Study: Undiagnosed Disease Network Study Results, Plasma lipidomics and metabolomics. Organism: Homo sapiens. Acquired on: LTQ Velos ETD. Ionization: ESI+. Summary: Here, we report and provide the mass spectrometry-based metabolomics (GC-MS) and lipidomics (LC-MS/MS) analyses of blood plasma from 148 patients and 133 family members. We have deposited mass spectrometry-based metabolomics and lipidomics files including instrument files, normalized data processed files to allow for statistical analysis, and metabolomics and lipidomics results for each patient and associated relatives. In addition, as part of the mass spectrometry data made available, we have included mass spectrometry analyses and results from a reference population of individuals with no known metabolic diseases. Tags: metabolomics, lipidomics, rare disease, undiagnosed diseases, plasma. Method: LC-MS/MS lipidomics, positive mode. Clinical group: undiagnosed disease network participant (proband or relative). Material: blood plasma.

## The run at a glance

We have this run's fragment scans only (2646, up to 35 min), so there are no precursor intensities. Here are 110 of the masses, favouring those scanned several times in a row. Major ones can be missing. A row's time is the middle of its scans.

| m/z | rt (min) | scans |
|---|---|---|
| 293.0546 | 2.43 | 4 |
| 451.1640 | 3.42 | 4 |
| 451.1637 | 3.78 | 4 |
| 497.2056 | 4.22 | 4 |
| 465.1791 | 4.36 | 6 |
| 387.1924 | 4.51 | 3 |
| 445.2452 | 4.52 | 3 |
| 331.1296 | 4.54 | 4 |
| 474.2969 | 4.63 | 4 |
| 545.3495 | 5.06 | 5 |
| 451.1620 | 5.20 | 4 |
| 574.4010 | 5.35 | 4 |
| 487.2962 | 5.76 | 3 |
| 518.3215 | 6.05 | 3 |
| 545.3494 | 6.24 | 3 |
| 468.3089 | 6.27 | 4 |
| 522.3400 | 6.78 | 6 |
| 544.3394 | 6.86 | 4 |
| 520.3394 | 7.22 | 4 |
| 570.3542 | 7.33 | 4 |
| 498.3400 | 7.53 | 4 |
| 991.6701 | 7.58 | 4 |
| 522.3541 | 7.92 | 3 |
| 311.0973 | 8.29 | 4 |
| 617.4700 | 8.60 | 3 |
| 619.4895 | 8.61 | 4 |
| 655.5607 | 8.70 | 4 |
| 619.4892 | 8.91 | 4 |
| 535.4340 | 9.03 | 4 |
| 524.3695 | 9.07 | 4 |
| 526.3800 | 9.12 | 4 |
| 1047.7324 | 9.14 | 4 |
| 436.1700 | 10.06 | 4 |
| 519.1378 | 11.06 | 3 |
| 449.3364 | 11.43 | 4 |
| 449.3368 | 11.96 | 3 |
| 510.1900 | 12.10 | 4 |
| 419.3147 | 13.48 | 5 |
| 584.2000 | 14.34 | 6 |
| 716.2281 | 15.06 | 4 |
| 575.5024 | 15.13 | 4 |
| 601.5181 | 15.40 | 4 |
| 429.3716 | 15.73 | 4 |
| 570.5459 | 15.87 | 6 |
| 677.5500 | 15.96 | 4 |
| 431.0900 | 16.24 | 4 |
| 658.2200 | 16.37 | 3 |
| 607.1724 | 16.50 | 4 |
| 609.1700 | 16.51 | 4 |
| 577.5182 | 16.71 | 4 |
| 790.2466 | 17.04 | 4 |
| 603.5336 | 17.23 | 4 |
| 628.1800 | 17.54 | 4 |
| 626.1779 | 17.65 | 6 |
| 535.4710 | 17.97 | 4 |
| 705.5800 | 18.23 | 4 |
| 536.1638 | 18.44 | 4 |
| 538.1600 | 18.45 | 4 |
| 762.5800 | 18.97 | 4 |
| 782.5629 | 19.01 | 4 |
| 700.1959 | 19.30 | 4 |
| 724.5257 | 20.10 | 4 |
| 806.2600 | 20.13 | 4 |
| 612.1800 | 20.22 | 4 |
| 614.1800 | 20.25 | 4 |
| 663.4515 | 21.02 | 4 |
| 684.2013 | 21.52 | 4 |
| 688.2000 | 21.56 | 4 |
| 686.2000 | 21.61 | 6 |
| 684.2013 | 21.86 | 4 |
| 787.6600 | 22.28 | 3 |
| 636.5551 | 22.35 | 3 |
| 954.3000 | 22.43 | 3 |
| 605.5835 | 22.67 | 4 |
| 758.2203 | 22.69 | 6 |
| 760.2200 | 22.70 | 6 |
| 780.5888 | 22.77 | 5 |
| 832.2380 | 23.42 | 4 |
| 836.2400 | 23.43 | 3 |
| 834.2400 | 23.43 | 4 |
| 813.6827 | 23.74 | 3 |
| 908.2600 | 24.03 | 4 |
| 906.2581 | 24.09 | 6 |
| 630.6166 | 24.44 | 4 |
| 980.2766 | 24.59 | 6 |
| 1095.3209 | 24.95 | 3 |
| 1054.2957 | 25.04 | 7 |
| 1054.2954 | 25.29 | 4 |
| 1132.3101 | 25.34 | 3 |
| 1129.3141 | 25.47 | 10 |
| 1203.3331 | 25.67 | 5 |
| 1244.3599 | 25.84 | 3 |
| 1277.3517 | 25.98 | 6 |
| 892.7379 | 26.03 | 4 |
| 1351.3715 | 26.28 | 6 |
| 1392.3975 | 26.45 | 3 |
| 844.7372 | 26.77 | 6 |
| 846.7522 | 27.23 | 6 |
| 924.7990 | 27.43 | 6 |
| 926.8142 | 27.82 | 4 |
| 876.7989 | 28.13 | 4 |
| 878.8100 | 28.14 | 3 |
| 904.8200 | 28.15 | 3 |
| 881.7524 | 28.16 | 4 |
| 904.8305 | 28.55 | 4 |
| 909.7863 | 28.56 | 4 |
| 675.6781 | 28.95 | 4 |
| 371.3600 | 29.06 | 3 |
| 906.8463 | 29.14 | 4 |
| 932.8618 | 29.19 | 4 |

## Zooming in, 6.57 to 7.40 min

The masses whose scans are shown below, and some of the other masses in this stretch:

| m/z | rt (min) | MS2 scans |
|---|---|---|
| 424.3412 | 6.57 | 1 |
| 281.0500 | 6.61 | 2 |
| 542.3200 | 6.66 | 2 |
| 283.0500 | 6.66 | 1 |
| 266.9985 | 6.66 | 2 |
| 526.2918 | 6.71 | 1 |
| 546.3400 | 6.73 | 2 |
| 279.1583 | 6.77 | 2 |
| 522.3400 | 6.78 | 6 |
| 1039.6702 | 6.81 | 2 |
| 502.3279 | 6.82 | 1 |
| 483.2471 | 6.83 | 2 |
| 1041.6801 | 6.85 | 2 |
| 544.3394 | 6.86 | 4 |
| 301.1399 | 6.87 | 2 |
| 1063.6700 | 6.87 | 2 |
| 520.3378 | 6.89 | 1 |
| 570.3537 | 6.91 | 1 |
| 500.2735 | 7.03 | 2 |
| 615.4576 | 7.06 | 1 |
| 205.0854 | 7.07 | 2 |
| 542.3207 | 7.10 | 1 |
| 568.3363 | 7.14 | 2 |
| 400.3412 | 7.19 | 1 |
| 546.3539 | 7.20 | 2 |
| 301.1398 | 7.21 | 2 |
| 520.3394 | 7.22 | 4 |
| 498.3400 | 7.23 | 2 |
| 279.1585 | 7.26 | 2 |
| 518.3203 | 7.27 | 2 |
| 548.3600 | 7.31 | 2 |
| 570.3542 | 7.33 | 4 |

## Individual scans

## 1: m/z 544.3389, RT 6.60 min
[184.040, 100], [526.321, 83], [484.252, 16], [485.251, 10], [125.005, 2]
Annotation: Best ion formula, uncertain: C28H51NO7P+. A better scan would help confirm this.
Fragment ions: m/z 184.040 C11H6NO2+

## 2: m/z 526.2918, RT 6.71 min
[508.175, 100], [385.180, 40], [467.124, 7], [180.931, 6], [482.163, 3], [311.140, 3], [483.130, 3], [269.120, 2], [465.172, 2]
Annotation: Best ion formula, uncertain: C30H36N7O2+. A better scan would help confirm this. Some main peaks are unassigned, so the spectrum may be mixed.

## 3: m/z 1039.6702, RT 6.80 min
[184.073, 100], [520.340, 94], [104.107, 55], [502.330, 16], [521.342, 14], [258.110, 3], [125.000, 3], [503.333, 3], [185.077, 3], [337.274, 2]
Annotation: Best ion formula, uncertain: C52H101N2O14P2+. Likely class: Glycerophospholipids.
Fragment ions: m/z 184.073 C5H15NO4P+ | m/z 104.107 C5H14NO+

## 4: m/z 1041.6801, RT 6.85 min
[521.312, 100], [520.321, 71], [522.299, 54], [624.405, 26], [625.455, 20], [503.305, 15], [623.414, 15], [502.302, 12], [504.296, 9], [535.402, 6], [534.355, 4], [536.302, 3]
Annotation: Best ion formula, uncertain: C52H101N2O14P2+. What was isolated is the M+2 isotope of that ion.

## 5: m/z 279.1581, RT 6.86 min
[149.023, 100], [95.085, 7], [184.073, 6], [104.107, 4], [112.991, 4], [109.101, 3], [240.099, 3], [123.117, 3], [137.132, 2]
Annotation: Tentatively Dibutyl phthalate, CCCCOC(=O)c1ccccc1C(=O)OCCCC or a related isomer (C16H22O4, [M+H]+). Likely class: Benzene and substituted derivatives.
Fragment ions: m/z 149.023 C8H5O3+ | m/z 95.085 C7H11+

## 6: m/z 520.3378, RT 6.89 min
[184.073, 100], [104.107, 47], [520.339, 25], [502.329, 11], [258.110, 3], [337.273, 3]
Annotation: LPC 18:2, C26H50NO7P, [M+H]+; lysophosphatidylcholine by its class-specific fragments. The chain is known only by its carbons and double bonds.
Fragment ions: m/z 520.339 precursor | m/z 502.329 C26H49NO6P+ (H2O lost) | m/z 184.073 C5H15NO4P+ | m/z 104.107 C5H14NO+

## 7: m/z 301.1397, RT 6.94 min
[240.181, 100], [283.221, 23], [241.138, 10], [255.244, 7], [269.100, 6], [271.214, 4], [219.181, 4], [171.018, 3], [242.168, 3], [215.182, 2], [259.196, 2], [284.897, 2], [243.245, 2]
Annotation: The ion is C16H22NaO4+. This ion alone may not settle the call. Some main peaks are unassigned, so the spectrum may be mixed.

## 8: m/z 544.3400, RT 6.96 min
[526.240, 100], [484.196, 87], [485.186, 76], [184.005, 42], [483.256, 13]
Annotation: The ion is C28H51NO7P+. A better scan would help confirm this. Some main peaks are unassigned, so the spectrum may be mixed.

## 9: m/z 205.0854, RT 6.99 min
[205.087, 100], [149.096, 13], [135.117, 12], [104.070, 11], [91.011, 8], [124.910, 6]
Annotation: Best ion formula, uncertain: C12H13O3+.

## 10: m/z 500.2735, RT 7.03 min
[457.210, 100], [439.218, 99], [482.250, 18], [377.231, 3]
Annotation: The ion is C23H44NNaO7P+. A better scan would help confirm this. Some main peaks are unassigned, so the spectrum may be mixed.

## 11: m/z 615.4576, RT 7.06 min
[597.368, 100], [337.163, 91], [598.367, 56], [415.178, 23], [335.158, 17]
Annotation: Best ion formula, uncertain: C36H64NaO6+.

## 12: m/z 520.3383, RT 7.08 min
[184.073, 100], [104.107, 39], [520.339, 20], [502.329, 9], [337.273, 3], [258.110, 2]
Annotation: Fragments are those of a lysophosphatidylcholine. Mass fits LPC 18:2, C26H50NO7P, as [M+H]+.
Fragment ions: m/z 520.339 precursor | m/z 502.329 C26H49NO6P+ (H2O lost) | m/z 184.073 C5H15NO4P+ | m/z 104.107 C5H14NO+

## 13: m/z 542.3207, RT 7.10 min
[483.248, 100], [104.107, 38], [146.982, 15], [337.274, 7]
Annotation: Ion C26H50NNaO7P+, likely [M+Na]+ of C26H50NO7P; structure open. Likely class: Glycerophospholipids.
Fragment ions: m/z 483.248 C23H41NaO7P+ (C3H9N lost) | m/z 337.274 C21H37O3+ | m/z 146.982 C2H5NaO4P+ | m/z 104.107 C5H14NO+

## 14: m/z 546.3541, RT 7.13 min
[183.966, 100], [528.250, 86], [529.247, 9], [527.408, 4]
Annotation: The ion is C28H53NO7P+. A better scan would help confirm this. Some main peaks are unassigned, so the spectrum may be mixed.

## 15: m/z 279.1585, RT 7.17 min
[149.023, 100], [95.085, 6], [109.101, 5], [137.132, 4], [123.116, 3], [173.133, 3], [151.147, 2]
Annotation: Level 3: C16H22O4 | [M+H]+ | Dibutyl phthalate or isomer | CCCCOC(=O)c1ccccc1C(=O)OCCCC.
Fragment ions: m/z 149.023 C8H5O3+ | m/z 137.132 C10H17+ | m/z 123.116 C9H15+ | m/z 109.101 C8H13+ | m/z 95.085 C7H11+

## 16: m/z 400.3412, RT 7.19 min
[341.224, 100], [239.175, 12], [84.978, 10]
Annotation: The ion is C23H46NO4+. Some main peaks are unassigned, so the spectrum may be mixed.

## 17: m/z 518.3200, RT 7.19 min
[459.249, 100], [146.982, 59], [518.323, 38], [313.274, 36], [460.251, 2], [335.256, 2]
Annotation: Tentatively the lipid LPC 16:0 (C24H50NO7P, [M+Na]+).
Fragment ions: m/z 518.323 precursor | m/z 459.249 C21H41NaO7P+ (C3H9N lost) | m/z 313.274 C19H37O3+ | m/z 146.982 C2H5NaO4P+

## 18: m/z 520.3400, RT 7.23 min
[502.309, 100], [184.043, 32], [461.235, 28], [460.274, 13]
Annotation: Best ion formula, uncertain: C26H51NO7P+. A better scan would help confirm this.

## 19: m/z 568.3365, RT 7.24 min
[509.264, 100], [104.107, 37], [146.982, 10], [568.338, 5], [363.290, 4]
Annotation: Ion C28H52NNaO7P+, likely [M+Na]+ of C28H52NO7P; structure open.
Fragment ions: m/z 568.338 precursor | m/z 509.264 C25H43NaO7P+ (C3H9N lost) | m/z 363.290 C23H39O3+ | m/z 146.982 C2H5NaO4P+ | m/z 104.107 C5H14NO+

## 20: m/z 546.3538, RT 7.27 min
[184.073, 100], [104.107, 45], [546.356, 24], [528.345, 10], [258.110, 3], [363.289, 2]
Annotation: Appears at about the same time as scan 19, and together they fit one molecule, C28H52NO7P, as [M+Na]+ there and [M+H]+ here. LPC 20:3, C28H52NO7P, [M+H]+; lysophosphatidylcholine by its class-specific fragments.
Fragment ions: m/z 546.356 precursor | m/z 528.345 C28H51NO6P+ (H2O lost) | m/z 184.073 C5H15NO4P+ | m/z 104.107 C5H14NO+

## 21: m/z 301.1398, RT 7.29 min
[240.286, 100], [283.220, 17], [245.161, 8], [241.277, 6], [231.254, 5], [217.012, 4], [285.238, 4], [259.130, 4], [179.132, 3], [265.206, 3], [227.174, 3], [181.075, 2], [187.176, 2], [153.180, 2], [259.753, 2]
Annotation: The ion is C16H22NaO4+. This ion alone may not settle the call.

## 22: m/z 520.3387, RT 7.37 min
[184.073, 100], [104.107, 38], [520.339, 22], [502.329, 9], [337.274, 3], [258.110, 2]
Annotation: [M+H]+ of LPC 18:2, C26H50NO7P (rule-based lipid annotation). The chain is known only by its carbons and double bonds.
Fragment ions: m/z 520.339 precursor | m/z 502.329 C26H49NO6P+ (H2O lost) | m/z 184.073 C5H15NO4P+ | m/z 104.107 C5H14NO+

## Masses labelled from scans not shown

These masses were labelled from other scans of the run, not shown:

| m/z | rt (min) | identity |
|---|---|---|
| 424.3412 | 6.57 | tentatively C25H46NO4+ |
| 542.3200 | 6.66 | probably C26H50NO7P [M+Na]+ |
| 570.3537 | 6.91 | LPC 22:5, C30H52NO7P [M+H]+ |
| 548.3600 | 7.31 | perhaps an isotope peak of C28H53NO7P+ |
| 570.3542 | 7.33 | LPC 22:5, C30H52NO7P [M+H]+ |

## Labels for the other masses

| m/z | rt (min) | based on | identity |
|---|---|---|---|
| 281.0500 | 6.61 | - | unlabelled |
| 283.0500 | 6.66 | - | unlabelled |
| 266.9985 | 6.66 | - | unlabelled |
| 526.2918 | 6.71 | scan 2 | tentatively C30H36N7O2+ (the spectrum may be mixed) |
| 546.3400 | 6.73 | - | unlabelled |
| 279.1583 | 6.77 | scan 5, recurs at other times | tentatively Dibutyl phthalate or an isomer, C16H22O4 [M+H]+, usually a lab contaminant (perhaps background, or a peak's tail) |
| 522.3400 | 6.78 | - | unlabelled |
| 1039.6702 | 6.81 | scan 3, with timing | probably [2M+H]+ of the molecule that gives 520.3378 (LPC 18:2) |
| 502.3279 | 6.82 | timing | probably [M+H-H2O]+ of the molecule that gives 520.3378 (LPC 18:2) |
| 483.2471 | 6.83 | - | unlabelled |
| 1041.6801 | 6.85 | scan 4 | perhaps an isotope peak of C52H101N2O14P2+ |
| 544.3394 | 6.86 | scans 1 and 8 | tentatively C28H51NO7P+ |
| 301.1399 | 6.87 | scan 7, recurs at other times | probably C16H22NaO4+ (the spectrum may be mixed) (perhaps background, or a peak's tail) |
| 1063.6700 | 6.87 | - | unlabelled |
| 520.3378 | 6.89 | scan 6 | LPC 18:2, C26H50NO7P [M+H]+ |
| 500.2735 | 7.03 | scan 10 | probably C23H44NNaO7P+ (the spectrum may be mixed) |
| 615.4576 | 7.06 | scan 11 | tentatively C36H64NaO6+ |
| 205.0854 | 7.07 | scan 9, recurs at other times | tentatively C12H13O3+ (perhaps background, or a peak's tail) |
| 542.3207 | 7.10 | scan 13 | probably C26H50NO7P [M+Na]+ |
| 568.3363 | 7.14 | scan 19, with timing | probably [M+Na]+ of the molecule that gives 546.3539 (LPC 20:3) |
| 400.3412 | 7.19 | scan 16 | probably C23H46NO4+ (the spectrum may be mixed) |
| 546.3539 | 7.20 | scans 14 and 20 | LPC 20:3, C28H52NO7P [M+H]+ |
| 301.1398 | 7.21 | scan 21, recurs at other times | probably C16H22NaO4+ (perhaps background, or a peak's tail) |
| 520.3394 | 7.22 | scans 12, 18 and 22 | LPC 18:2, C26H50NO7P [M+H]+ |
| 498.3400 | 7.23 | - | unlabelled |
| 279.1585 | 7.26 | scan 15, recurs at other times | tentatively Dibutyl phthalate or an isomer, C16H22O4 [M+H]+, usually a lab contaminant (perhaps background, or a peak's tail) |
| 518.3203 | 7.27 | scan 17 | tentatively LPC 16:0, C24H50NO7P [M+Na]+ |

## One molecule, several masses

- At 6.89 min, 3 masses probably come from one molecule, LPC 18:2 (C26H50NO7P): 520.3378 [M+H]+, 502.3279 [M+H-H2O]+ and 1039.6702 [2M+H]+.
- At 7.20 min, 2 masses probably come from one molecule, LPC 20:3 (C28H52NO7P): 546.3539 [M+H]+ and 568.3363 [M+Na]+.